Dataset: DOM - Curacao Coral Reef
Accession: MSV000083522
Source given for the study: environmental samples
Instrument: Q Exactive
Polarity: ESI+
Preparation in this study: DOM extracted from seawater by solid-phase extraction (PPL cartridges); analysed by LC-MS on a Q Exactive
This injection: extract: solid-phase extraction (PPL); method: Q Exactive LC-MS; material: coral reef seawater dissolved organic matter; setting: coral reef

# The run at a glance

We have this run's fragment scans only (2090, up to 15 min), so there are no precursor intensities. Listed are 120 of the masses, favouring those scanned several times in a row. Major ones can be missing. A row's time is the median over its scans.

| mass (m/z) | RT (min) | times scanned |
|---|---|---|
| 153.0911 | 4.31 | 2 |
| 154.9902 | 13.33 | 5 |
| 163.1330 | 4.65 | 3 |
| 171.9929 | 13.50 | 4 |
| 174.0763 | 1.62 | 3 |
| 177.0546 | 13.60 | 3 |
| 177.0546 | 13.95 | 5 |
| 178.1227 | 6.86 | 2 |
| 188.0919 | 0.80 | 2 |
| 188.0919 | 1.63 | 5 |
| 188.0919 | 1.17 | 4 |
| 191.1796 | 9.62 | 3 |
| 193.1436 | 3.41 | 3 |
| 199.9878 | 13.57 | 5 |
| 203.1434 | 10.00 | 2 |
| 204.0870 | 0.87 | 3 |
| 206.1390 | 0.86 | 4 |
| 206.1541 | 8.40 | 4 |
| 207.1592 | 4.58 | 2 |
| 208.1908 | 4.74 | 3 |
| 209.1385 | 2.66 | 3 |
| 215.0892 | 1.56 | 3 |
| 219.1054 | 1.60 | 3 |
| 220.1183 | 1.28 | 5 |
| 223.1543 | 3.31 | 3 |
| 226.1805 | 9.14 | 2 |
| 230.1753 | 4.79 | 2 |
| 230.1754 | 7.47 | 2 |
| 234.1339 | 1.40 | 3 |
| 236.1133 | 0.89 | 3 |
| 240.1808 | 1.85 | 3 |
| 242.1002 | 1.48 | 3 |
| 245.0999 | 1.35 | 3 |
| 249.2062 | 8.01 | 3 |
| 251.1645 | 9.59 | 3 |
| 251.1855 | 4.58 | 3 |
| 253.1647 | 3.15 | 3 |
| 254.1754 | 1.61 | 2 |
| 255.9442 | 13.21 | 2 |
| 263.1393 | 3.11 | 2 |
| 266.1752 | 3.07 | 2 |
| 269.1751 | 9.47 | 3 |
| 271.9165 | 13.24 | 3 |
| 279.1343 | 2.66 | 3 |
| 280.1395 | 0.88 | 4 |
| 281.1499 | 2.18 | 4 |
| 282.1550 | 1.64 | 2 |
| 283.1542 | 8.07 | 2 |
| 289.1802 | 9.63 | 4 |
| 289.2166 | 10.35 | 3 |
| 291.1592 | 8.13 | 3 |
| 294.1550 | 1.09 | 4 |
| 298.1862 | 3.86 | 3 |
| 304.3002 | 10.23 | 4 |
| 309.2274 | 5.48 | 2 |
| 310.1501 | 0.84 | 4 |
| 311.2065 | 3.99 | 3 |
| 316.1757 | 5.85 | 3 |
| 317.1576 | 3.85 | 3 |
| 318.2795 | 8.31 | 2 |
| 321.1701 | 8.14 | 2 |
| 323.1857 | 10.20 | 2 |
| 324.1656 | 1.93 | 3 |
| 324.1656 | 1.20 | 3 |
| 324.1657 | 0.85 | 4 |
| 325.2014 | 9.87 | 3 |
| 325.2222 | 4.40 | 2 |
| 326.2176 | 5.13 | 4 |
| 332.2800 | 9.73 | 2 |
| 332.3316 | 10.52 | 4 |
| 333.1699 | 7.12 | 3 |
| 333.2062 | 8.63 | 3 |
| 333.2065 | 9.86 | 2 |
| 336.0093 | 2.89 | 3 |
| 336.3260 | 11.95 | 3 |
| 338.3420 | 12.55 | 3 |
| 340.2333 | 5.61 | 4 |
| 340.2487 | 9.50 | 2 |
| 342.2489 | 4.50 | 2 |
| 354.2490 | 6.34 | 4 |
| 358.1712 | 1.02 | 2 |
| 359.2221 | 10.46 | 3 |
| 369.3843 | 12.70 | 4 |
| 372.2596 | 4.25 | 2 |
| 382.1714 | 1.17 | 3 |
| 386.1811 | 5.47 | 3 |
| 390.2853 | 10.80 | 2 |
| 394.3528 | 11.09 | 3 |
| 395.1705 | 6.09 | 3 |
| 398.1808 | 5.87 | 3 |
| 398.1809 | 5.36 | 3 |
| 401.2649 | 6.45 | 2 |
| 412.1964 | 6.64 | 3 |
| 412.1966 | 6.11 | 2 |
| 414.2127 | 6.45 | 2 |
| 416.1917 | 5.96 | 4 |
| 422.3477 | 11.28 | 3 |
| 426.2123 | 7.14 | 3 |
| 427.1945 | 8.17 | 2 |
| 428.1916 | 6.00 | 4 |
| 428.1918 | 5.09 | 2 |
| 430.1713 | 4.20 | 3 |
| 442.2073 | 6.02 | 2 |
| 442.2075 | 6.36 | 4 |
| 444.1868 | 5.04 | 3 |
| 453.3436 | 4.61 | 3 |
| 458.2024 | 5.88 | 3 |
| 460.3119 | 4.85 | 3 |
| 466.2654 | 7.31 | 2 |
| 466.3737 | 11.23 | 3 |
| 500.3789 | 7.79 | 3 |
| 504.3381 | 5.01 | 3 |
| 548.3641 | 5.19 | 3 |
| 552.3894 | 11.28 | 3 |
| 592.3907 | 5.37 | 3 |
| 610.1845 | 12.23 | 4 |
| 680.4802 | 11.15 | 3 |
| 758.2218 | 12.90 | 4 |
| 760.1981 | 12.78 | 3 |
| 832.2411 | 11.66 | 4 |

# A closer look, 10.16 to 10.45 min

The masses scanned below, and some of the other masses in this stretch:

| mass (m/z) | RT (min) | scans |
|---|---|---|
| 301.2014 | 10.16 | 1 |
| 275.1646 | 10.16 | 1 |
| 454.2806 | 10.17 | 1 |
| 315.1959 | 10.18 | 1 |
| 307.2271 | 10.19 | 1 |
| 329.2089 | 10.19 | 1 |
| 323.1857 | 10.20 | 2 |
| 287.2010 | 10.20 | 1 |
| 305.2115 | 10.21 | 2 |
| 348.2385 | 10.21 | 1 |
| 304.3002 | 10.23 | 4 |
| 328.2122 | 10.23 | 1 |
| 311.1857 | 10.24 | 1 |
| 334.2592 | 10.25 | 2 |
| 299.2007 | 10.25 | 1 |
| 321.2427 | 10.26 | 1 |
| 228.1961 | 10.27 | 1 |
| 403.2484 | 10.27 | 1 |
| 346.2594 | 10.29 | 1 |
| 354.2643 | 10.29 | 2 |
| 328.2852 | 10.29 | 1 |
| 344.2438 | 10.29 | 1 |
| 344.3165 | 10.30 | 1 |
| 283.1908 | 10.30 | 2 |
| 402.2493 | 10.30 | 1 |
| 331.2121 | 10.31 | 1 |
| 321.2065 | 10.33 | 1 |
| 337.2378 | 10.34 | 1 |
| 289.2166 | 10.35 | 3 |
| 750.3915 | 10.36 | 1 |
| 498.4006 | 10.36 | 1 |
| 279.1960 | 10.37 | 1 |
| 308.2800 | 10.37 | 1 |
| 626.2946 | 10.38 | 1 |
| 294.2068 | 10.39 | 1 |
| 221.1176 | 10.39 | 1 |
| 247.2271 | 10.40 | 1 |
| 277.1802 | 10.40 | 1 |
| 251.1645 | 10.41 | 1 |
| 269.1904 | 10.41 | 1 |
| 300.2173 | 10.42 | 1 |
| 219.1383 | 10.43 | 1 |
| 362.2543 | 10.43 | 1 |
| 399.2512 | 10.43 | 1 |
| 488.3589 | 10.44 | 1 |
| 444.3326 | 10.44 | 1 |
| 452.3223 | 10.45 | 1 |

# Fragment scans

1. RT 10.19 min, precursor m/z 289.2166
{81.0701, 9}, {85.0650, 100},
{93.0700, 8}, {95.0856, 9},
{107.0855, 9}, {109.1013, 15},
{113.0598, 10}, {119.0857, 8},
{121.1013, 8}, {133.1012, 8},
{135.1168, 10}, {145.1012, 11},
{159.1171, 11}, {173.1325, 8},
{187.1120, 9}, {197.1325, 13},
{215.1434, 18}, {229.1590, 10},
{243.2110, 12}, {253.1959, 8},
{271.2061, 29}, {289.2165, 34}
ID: Ion formula C19H29O2+; adduct and structure open. Estimated probability 1.00.
Assigned peaks:
289.2165 C19H29O2+ precursor
271.2061 C19H27O+ (H2O lost)
253.1959 C19H25+ (2 H2O lost)
243.2110 C18H27+ (CH2O2 lost)
229.1590 C16H21O+ (C3H8O lost)
215.1434 C15H19O+ (C4H10O lost)
187.1120 C13H15O+
173.1325 C13H17+
159.1171 C12H15+
145.1012 C11H13+
135.1168 C10H15+
133.1012 C10H13+
121.1013 C9H13+
119.0857 C9H11+
113.0598 C6H9O2+
109.1013 C8H13+
107.0855 C8H11+
95.0856 C7H11+
93.0700 C7H9+
85.0650 C5H9O+
81.0701 C6H9+

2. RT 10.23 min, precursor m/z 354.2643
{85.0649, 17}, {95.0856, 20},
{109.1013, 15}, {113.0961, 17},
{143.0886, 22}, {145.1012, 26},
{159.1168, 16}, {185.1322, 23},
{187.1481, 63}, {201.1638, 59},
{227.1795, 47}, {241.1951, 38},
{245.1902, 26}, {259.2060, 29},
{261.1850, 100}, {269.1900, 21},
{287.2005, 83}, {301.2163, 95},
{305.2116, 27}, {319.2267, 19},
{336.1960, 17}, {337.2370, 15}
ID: Ion C20H36NO4+, likely [M+NH4]+ of C20H32O4; structure open. Estimated probability 0.99.
Assigned peaks:
337.2370 C20H33O4+ (NH3 lost)
319.2267 C20H31O3+ (H2O + NH3 lost)
305.2116 C19H29O3+
301.2163 C20H29O2+ (2 H2O + NH3 lost)
287.2005 C19H27O2+
269.1900 C19H25O+
261.1850 C17H25O2+
259.2060 C18H27O+
245.1902 C17H25O+
241.1951 C18H25+
227.1795 C17H23+
187.1481 C14H19+
185.1322 C14H17+
159.1168 C12H15+
145.1012 C11H13+
113.0961 C7H13O+
109.1013 C8H13+
95.0856 C7H11+
85.0649 C5H9O+

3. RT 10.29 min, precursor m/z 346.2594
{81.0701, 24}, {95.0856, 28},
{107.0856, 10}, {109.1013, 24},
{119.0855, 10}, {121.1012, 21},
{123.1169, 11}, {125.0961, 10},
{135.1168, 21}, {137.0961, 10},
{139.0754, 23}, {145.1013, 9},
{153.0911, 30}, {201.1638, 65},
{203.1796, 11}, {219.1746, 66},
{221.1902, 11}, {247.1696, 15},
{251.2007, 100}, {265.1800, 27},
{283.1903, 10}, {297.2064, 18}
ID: Ion formula C18H36NO5+; adduct and structure open. Estimated probability 1.00.
Assigned peaks:
297.2064 C17H29O4+
283.1903 C16H27O4+
265.1800 C16H25O3+
251.2007 C16H27O2+
247.1696 C16H23O2+
221.1902 C15H25O+
219.1746 C15H23O+
203.1796 C15H23+
201.1638 C15H21+
153.0911 C9H13O2+
145.1013 C11H13+
139.0754 C8H11O2+
137.0961 C9H13O+
135.1168 C10H15+
125.0961 C8H13O+
123.1169 C9H15+
121.1012 C9H13+
119.0855 C9H11+
109.1013 C8H13+
107.0856 C8H11+
95.0856 C7H11+
81.0701 C6H9+

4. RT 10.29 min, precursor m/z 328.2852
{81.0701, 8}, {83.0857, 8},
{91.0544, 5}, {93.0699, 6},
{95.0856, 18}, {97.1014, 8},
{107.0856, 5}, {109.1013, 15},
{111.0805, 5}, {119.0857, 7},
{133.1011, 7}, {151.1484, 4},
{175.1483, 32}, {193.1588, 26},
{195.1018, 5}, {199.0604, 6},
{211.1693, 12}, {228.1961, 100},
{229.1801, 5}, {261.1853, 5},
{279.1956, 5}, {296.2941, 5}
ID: Ion formula C19H38NO3+; adduct and structure open. This scan alone may not settle the call. Estimated probability 0.95.
Assigned peaks:
229.1801 C13H25O3+ (C6H13N lost)
228.1961 C13H26NO2+
211.1693 C13H23O2+
175.1483 C13H19+
151.1484 C11H19+
133.1011 C10H13+
119.0857 C9H11+
111.0805 C7H11O+
109.1013 C8H13+
107.0856 C8H11+
97.1014 C7H13+
95.0856 C7H11+
93.0699 C7H9+
91.0544 C7H7+
83.0857 C6H11+
81.0701 C6H9+

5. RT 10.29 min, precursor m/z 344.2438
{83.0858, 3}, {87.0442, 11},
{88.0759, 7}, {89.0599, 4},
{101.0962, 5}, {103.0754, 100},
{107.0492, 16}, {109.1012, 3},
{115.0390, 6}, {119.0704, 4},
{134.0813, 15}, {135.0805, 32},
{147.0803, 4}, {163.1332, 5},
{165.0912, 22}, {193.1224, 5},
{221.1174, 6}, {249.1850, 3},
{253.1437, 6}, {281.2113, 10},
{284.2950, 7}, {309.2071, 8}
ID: Ion C18H34NO5+, likely [M+NH4]+ of C18H30O5; structure open. Estimated probability 0.72.
Assigned peaks:
309.2071 C18H29O4+ (H2O + NH3 lost)
281.2113 C17H29O3+ (CH5NO2 lost)
165.0912 C10H13O2+
163.1332 C8H19O3+
135.0805 C9H11O+
115.0390 C5H7O3+
107.0492 C7H7O+
103.0754 C5H11O2+
101.0962 C6H13O+
87.0442 C4H7O2+

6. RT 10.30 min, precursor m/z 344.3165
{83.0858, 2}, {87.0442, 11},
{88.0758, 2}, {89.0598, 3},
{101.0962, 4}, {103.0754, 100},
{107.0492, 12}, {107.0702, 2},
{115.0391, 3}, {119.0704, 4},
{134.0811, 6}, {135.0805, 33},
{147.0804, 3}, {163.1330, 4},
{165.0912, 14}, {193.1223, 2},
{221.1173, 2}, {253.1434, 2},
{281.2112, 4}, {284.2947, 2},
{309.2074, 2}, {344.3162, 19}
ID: Tentative composition C20H42NO3+. Estimated probability 0.83.
Assigned peaks:
344.3162 C20H42NO3+ precursor
163.1330 C8H19O3+
135.0805 C9H11O+
134.0811 C5H12NO3+
107.0492 C7H7O+
103.0754 C5H11O2+
101.0962 C6H13O+
87.0442 C4H7O2+

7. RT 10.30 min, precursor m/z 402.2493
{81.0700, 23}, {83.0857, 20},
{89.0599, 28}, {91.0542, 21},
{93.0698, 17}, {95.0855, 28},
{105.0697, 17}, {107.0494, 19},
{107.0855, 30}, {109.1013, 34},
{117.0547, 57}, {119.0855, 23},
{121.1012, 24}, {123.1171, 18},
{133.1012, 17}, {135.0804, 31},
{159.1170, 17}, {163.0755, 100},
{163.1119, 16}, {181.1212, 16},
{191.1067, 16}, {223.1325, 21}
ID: Candidate ion formulas, none certain: C20H36NO7+ 0.89. Assuming C20H36NO7+: fragments: 223.1325 C13H19O3+, 191.1067 C12H15O2+, 163.1119 C11H15O+, 163.0755 C10H11O2+, 159.1170 C12H15+, 135.0804 C9H11O+, 133.1012 C10H13+, 123.1171 C9H15+, 121.1012 C9H13+, 119.0855 C9H11+, 117.0547 C5H9O3+, 109.1013 C8H13+, 107.0855 C8H11+, 107.0494 C7H7O+, 105.0697 C8H9+, 95.0855 C7H11+, 93.0698 C7H9+, 91.0542 C7H7+, 89.0599 C4H9O2+, 83.0857 C6H11+, 81.0700 C6H9+. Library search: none.

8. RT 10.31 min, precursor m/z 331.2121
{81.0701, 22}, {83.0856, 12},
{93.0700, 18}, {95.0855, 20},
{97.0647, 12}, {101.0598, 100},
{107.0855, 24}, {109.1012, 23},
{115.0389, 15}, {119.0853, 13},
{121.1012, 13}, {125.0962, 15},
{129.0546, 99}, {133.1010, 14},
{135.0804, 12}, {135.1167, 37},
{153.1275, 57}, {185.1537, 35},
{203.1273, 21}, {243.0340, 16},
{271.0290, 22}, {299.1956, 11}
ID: Ion C17H31O6+, likely [M+H]+ of C17H30O6; structure open. Estimated probability 0.97.
Assigned peaks:
203.1273 C10H19O4+
185.1537 C11H21O2+
153.1275 C10H17O+
135.1167 C10H15+
135.0804 C9H11O+
133.1010 C10H13+
129.0546 C6H9O3+
125.0962 C8H13O+
121.1012 C9H13+
119.0853 C9H11+
115.0389 C5H7O3+
109.1012 C8H13+
107.0855 C8H11+
101.0598 C5H9O2+
97.0647 C6H9O+
95.0855 C7H11+
93.0700 C7H9+
83.0856 C6H11+
81.0701 C6H9+

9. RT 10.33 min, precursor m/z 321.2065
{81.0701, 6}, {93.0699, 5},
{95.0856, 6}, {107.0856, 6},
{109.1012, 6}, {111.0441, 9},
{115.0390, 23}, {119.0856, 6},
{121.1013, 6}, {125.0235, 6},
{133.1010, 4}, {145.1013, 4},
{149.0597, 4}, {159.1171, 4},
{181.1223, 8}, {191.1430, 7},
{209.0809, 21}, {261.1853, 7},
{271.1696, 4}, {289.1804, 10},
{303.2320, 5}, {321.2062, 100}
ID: A weak lead: FA 18:5;O2 methyl ester, C19H28O4, [M+H]+. Estimated probability 0.54.
Assigned peaks:
321.2062 C19H29O4+ precursor
289.1804 C18H25O3+ (CH4O lost)
271.1696 C18H23O2+
261.1853 C17H25O2+ (C2H4O2 lost)
209.0809 C11H13O4+
191.1430 C13H19O+
181.1223 C11H17O2+
159.1171 C12H15+
149.0597 C9H9O2+
145.1013 C11H13+
133.1010 C10H13+
125.0235 C6H5O3+
121.1013 C9H13+
119.0856 C9H11+
115.0390 C5H7O3+
111.0441 C6H7O2+
109.1012 C8H13+
107.0856 C8H11+
95.0856 C7H11+
93.0699 C7H9+
81.0701 C6H9+

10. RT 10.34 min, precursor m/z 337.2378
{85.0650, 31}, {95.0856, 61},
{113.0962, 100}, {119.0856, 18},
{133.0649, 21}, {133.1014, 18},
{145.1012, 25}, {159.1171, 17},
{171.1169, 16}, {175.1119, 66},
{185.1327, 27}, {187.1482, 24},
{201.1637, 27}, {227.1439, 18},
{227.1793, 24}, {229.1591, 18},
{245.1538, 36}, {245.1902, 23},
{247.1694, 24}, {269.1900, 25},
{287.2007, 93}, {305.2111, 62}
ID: Appears at about the same time as scan 2, and together they fit one molecule, C20H32O4, as [M+NH4]+ there and [M+H]+ here. So this ion is probably C20H33O4+.
Assigned peaks:
305.2111 C19H29O3+ (CH4O lost)
287.2007 C19H27O2+
269.1900 C19H25O+
247.1694 C16H23O2+ (C4H10O2 lost)
245.1902 C17H25O+ (C3H8O3 lost)
227.1793 C17H23+
201.1637 C15H21+
187.1482 C14H19+
185.1327 C14H17+
175.1119 C12H15O+
171.1169 C13H15+
159.1171 C12H15+
145.1012 C11H13+
133.1014 C10H13+
133.0649 C9H9O+
119.0856 C9H11+
113.0962 C7H13O+
95.0856 C7H11+
85.0650 C5H9O+

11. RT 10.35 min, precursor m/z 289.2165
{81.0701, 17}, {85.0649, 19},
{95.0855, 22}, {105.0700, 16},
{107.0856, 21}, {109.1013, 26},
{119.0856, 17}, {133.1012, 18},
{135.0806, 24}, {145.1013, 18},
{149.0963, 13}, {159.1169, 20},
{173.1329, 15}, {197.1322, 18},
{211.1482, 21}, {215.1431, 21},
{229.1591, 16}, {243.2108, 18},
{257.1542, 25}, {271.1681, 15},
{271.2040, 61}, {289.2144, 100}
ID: Losses from the precursor: CH2O2 to 243.2108. By mass alone: 173.1329 C13H17+, 159.1169 C12H15+, 149.0963 C10H13O+, 145.1013 C11H13+, 135.0806 C9H11O+, 133.1012 C10H13+, 119.0856 C9H11+, 109.1013 C8H13+, 107.0856 C8H11+, 105.0700 C8H9+, 95.0855 C7H11+, 85.0649 C5H9O+, 81.0701 C6H9+. Formula: undetermined. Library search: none.

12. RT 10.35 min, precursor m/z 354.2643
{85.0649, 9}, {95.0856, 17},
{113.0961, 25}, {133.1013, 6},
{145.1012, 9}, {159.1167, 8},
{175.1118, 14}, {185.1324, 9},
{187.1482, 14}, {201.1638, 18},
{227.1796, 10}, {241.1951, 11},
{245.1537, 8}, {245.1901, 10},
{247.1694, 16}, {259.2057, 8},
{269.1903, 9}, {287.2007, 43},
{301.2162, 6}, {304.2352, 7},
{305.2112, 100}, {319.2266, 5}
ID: Ion C20H36NO4+, likely [M+NH4]+ of C20H32O4; structure open. Estimated probability 0.99.
Assigned peaks:
319.2266 C20H31O3+ (H2O + NH3 lost)
305.2112 C19H29O3+
301.2162 C20H29O2+ (2 H2O + NH3 lost)
287.2007 C19H27O2+
269.1903 C19H25O+
259.2057 C18H27O+
245.1901 C17H25O+
241.1951 C18H25+
227.1796 C17H23+
187.1482 C14H19+
185.1324 C14H17+
175.1118 C12H15O+
159.1167 C12H15+
145.1012 C11H13+
133.1013 C10H13+
113.0961 C7H13O+
95.0856 C7H11+
85.0649 C5H9O+

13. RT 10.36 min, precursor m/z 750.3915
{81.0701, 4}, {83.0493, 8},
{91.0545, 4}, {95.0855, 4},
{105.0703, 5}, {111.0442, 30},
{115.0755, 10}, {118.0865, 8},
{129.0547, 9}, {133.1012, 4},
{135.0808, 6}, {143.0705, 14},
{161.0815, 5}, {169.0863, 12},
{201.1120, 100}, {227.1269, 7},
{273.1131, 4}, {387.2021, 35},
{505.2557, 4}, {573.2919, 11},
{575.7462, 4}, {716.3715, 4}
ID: Ion C35H60NO16+, likely [M+NH4]+ of C35H56O16; structure open. Estimated probability 0.87.
Assigned peaks:
573.2919 C28H45O12+
387.2021 C19H31O8+
273.1131 C16H17O4+
227.1269 C12H19O4+
201.1120 C10H17O4+
169.0863 C9H13O3+
161.0815 C7H13O4+
143.0705 C7H11O3+
135.0808 C9H11O+
129.0547 C6H9O3+
115.0755 C6H11O2+
111.0442 C6H7O2+
105.0703 C8H9+
95.0855 C7H11+
83.0493 C5H7O+

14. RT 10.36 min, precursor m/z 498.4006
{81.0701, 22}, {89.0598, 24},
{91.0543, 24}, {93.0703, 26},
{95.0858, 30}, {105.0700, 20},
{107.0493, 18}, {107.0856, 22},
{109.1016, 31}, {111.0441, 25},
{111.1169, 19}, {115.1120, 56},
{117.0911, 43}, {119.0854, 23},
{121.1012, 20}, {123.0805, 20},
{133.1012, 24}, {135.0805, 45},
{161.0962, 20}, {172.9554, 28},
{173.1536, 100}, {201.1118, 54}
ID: Ion C25H56NO8+, likely [M+NH4]+ of C25H52O8; structure open. This scan alone may not settle the call. Estimated probability 0.92.
Assigned peaks:
201.1118 C10H17O4+
173.1536 C10H21O2+
161.0962 C11H13O+
135.0805 C9H11O+
133.1012 C10H13+
123.0805 C8H11O+
121.1012 C9H13+
119.0854 C9H11+
117.0911 C6H13O2+
115.1120 C7H15O+
111.1169 C8H15+
111.0441 C6H7O2+
109.1016 C8H13+
107.0856 C8H11+
107.0493 C7H7O+
105.0700 C8H9+
95.0858 C7H11+
93.0703 C7H9+
91.0543 C7H7+
89.0598 C4H9O2+
81.0701 C6H9+
Candidates for C25H52O8 [M+NH4]+, with the chance of each:
CCCCOCC(C)OCC(C)OCC(C)OCC(C)OCC(C)OCC(C)OCC(C)O (17%)
CCCCOC(C)COC(C)COC(C)COC(C)COC(C)COC(C)COC(C)CO (4%)
other (79%)

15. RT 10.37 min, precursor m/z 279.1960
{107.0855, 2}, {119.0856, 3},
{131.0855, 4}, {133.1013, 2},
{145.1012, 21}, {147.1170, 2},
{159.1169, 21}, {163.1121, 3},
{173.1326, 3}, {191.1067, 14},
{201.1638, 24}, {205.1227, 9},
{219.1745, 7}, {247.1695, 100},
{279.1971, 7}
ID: Ion formula C17H27O3+; adduct and structure open. Estimated probability 1.00.
Assigned peaks:
279.1971 C17H27O3+ precursor
247.1695 C16H23O2+ (CH4O lost)
219.1745 C15H23O+ (C2H4O2 lost)
205.1227 C13H17O2+ (C4H10O lost)
201.1638 C15H21+ (C2H6O3 lost)
191.1067 C12H15O2+ (C5H12O lost)
159.1169 C12H15+
145.1012 C11H13+

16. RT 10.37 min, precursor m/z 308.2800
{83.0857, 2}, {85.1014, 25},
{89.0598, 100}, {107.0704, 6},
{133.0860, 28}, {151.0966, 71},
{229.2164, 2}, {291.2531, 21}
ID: [M+NH4]+ of C16H34O4; a weak lead is 2-[2-(2-decoxyethoxy)ethoxy]ethanol, CCCCCCCCCCOCCOCCOCCO or something close to it. Estimated probability 0.56.
Assigned peaks:
291.2531 C16H35O4+ (NH3 lost)
151.0966 C6H15O4+
107.0704 C4H11O3+
85.1014 C6H13+

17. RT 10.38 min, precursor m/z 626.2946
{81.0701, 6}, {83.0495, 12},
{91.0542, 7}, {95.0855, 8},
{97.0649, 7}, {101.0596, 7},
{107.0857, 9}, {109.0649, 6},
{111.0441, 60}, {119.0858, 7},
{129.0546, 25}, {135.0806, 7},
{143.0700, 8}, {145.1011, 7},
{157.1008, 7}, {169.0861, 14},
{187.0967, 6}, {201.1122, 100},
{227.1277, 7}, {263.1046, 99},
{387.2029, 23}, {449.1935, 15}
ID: Tentative composition C28H49ClNO12+. Estimated probability 0.67.
Assigned peaks:
449.1935 C21H34ClO8+
263.1046 C12H20ClO4+
227.1277 C12H19O4+
201.1122 C10H17O4+
187.0967 C9H15O4+
169.0861 C9H13O3+
157.1008 C12H13+
145.1011 C11H13+
143.0700 C7H11O3+
135.0806 C9H11O+
129.0546 C6H9O3+
119.0858 C9H11+
111.0441 C6H7O2+
109.0649 C7H9O+
107.0857 C8H11+
101.0596 C5H9O2+
97.0649 C6H9O+
95.0855 C7H11+
91.0542 C7H7+
83.0495 C5H7O+
81.0701 C6H9+

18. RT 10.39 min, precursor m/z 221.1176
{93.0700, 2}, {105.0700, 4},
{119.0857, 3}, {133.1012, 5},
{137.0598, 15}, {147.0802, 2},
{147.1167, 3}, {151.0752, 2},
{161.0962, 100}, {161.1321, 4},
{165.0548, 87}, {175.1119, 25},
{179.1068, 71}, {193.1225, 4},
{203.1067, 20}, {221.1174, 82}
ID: Ion formula C13H17O3+; adduct and structure open. Estimated probability 1.00.
Assigned peaks:
221.1174 C13H17O3+ precursor
203.1067 C13H15O2+ (H2O lost)
193.1225 C12H17O2+ (CO lost)
179.1068 C11H15O2+ (C2H2O lost)
175.1119 C12H15O+ (CH2O2 lost)
165.0548 C9H9O3+ (C4H8 lost)
161.0962 C11H13O+ (C2H4O2 lost)
137.0598 C8H9O2+ (C5H8O lost)
133.1012 C10H13+ (C3H4O3 lost)
105.0700 C8H9+

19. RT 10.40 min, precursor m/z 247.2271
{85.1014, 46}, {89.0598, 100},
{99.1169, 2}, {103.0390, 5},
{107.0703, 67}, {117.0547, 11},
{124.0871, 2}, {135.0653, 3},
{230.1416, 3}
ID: Ion C14H31O3+, likely [M+H]+ of C14H30O3; structure open. Estimated probability 0.97.
Assigned peaks:
107.0703 C4H11O3+
85.1014 C6H13+
Candidates for C14H30O3 [M+H]+, with the chance of each:
2-(2-decoxyethoxy)ethanol, CCCCCCCCCCOCCOCCO (38%)
other (62%)

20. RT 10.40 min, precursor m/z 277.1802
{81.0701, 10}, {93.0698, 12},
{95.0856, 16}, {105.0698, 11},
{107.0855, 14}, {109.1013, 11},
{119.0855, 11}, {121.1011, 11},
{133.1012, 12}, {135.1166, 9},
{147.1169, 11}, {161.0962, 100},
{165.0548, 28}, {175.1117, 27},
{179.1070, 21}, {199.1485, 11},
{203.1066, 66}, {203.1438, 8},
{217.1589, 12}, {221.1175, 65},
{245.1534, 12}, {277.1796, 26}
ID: Ion formula C17H25O3+; adduct and structure open. Estimated probability 1.00.
Assigned peaks:
277.1796 C17H25O3+ precursor
245.1534 C16H21O2+ (CH4O lost)
221.1175 C13H17O3+ (C4H8 lost)
217.1589 C15H21O+ (C2H4O2 lost)
203.1438 C14H19O+ (C3H6O2 lost)
203.1066 C13H15O2+ (C4H10O lost)
199.1485 C15H19+ (C2H6O3 lost)
179.1070 C11H15O2+ (C6H10O lost)
175.1117 C12H15O+
165.0548 C9H9O3+
161.0962 C11H13O+
147.1169 C11H15+
135.1166 C10H15+
133.1012 C10H13+
121.1011 C9H13+
119.0855 C9H11+
109.1013 C8H13+
107.0855 C8H11+
105.0698 C8H9+
95.0856 C7H11+
93.0698 C7H9+
81.0701 C6H9+

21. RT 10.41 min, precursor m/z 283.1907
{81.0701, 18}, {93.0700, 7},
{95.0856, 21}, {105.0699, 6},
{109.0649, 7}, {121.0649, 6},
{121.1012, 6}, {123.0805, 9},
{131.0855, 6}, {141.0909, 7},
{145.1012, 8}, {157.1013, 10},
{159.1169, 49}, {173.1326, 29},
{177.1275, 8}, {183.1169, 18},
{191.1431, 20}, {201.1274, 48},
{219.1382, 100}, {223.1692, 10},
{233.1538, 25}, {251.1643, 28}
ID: Ion C16H27O4+, likely [M+H]+ of C16H26O4; structure open. Estimated probability 0.95.
Assigned peaks:
251.1643 C15H23O3+ (CH4O lost)
233.1538 C15H21O2+
223.1692 C14H23O2+ (C2H4O2 lost)
219.1382 C14H19O2+
201.1274 C14H17O+
191.1431 C13H19O+ (C3H8O3 lost)
183.1169 C14H15+
177.1275 C12H17O+
173.1326 C13H17+
145.1012 C11H13+
141.0909 C8H13O2+
131.0855 C10H11+
123.0805 C8H11O+
121.1012 C9H13+
121.0649 C8H9O+
109.0649 C7H9O+
105.0699 C8H9+
95.0856 C7H11+
93.0700 C7H9+
81.0701 C6H9+

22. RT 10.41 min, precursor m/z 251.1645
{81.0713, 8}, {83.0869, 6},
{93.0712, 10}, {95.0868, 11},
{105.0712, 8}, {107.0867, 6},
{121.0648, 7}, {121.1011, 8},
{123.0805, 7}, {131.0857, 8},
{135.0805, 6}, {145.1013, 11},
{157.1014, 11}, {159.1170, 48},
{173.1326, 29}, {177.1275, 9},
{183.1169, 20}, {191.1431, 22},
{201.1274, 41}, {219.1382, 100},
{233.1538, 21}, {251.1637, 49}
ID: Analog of Methyl jasmonate (CCC=CCC1C(=O)CCC1CC(=O)OC); mass difference +26.0157, +C2H2. Formula C15H22O3, [M+H]+. Reads as C2H2 more (two carbons and a double bond). The link is tentative.
Assigned peaks:
251.1637 C15H23O3+ precursor
233.1538 C15H21O2+ (H2O lost)
219.1382 C14H19O2+ (CH4O lost)
201.1274 C14H17O+
191.1431 C13H19O+ (C2H4O2 lost)
177.1275 C12H17O+ (C3H6O2 lost)
173.1326 C13H17+ (C2H6O3 lost)
159.1170 C12H15+ (C3H8O3 lost)
157.1014 C12H13+
145.1013 C11H13+
135.0805 C9H11O+
131.0857 C10H11+
123.0805 C8H11O+
121.1011 C9H13+
121.0648 C8H9O+

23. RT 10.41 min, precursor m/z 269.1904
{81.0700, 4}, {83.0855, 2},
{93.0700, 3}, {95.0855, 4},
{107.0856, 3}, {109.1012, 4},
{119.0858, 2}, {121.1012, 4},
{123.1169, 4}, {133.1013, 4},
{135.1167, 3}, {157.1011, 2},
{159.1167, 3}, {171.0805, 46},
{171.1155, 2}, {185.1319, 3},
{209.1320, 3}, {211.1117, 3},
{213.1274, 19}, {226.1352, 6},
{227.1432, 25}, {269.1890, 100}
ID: Ion formula C19H25O+; adduct and structure open. Estimated probability 0.99.
Assigned peaks:
269.1890 C19H25O+ precursor
227.1432 C16H19O+ (C3H6 lost)
226.1352 C16H18O+•
213.1274 C15H17O+ (C4H8 lost)
211.1117 C15H15O+ (C4H10 lost)
209.1320 C16H17+ (C3H8O lost)
185.1319 C14H17+ (C5H8O lost)
171.0805 C12H11O+ (C7H14 lost)
159.1167 C12H15+
135.1167 C10H15+
133.1013 C10H13+
123.1169 C9H15+
121.1012 C9H13+
119.0858 C9H11+
109.1012 C8H13+
107.0856 C8H11+
95.0855 C7H11+
93.0700 C7H9+
83.0855 C6H11+
81.0700 C6H9+
Candidates for C19H24O [M+H]+, with the chance of each:
CC1CCCC2(C)C1=CC(=O)c1cc(C(C)C)ccc12 (10%)
other (90%)

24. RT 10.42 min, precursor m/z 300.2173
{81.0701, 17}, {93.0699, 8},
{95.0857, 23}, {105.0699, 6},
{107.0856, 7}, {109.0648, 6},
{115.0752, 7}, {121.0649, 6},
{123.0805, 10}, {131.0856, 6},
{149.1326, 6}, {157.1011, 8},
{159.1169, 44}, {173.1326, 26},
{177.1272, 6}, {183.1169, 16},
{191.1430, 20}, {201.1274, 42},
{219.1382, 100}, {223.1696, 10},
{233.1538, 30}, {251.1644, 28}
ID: Ion formula C16H30NO4+; adduct and structure open. Estimated probability 0.99.
Assigned peaks:
251.1644 C15H23O3+
233.1538 C15H21O2+
223.1696 C14H23O2+ (C2H7NO2 lost)
219.1382 C14H19O2+
201.1274 C14H17O+
191.1430 C13H19O+
183.1169 C14H15+
173.1326 C13H17+
159.1169 C12H15+
157.1011 C12H13+
149.1326 C11H17+
131.0856 C10H11+
123.0805 C8H11O+
121.0649 C8H9O+
115.0752 C6H11O2+
109.0648 C7H9O+
107.0856 C8H11+
105.0699 C8H9+
95.0857 C7H11+
93.0699 C7H9+
81.0701 C6H9+

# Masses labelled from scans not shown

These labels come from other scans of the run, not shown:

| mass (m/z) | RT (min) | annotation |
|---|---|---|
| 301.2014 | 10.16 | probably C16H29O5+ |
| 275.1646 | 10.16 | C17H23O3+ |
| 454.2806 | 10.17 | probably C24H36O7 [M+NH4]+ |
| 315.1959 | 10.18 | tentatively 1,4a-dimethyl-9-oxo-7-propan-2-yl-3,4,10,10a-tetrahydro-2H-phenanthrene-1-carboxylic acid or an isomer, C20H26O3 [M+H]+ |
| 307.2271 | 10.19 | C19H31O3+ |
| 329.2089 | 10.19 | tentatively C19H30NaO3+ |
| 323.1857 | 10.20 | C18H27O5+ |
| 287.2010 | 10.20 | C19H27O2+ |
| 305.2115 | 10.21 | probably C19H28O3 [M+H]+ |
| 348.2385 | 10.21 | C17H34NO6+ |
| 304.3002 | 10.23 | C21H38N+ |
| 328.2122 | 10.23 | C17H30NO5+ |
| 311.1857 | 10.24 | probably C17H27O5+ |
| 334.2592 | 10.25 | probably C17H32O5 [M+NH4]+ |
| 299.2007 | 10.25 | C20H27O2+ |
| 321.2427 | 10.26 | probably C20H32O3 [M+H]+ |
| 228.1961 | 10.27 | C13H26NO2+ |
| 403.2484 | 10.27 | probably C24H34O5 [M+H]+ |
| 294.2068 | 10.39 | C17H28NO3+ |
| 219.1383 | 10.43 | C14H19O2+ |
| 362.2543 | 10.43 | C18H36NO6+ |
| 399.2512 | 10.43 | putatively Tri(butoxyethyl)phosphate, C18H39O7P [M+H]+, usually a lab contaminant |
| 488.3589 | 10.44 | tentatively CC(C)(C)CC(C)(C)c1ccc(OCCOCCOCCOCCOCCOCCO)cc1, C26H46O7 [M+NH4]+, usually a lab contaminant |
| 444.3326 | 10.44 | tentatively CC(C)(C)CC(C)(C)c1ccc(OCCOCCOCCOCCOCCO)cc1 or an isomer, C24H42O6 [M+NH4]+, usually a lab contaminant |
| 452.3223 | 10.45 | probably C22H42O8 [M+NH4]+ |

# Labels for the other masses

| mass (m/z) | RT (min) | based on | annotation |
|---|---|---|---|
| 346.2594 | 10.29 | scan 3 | C18H36NO5+ |
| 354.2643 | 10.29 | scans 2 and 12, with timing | probably [M+NH4]+ of the molecule that gives 337.2378 (C20H32O4) |
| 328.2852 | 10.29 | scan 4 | probably C19H38NO3+ |
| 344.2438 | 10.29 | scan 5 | probably C18H30O5 [M+NH4]+ |
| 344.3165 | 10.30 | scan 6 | tentatively C20H42NO3+ |
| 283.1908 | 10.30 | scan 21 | probably C16H26O4 [M+H]+ |
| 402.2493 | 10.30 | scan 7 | not assigned |
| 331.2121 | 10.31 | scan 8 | probably C17H30O6 [M+H]+ |
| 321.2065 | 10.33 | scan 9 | tentatively FA 18:5;O2 methyl ester, C19H28O4 [M+H]+ |
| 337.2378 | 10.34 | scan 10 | probably C20H32O4 [M+H]+ |
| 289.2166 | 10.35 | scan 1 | C19H29O2+ |
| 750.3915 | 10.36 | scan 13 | probably C35H56O16 [M+NH4]+ |
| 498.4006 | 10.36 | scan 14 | probably C25H52O8 [M+NH4]+ |
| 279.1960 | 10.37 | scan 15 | C17H27O3+ |
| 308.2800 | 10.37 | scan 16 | tentatively 2-[2-(2-decoxyethoxy)ethoxy]ethanol or an isomer, C16H34O4 [M+NH4]+, usually a lab contaminant |
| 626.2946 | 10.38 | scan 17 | tentatively C28H49ClNO12+ |
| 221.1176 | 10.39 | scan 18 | C13H17O3+ |
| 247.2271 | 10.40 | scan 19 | probably C14H30O3 [M+H]+ |
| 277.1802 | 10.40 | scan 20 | C17H25O3+ |
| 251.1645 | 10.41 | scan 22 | probably C15H22O3 [M+H]+ |
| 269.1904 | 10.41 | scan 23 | C19H25O+ |
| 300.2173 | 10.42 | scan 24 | C16H30NO4+ |

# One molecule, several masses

- At 10.34 min, 2 masses probably come from one molecule, C20H32O4: 337.2378 [M+H]+ and 354.2643 [M+NH4]+.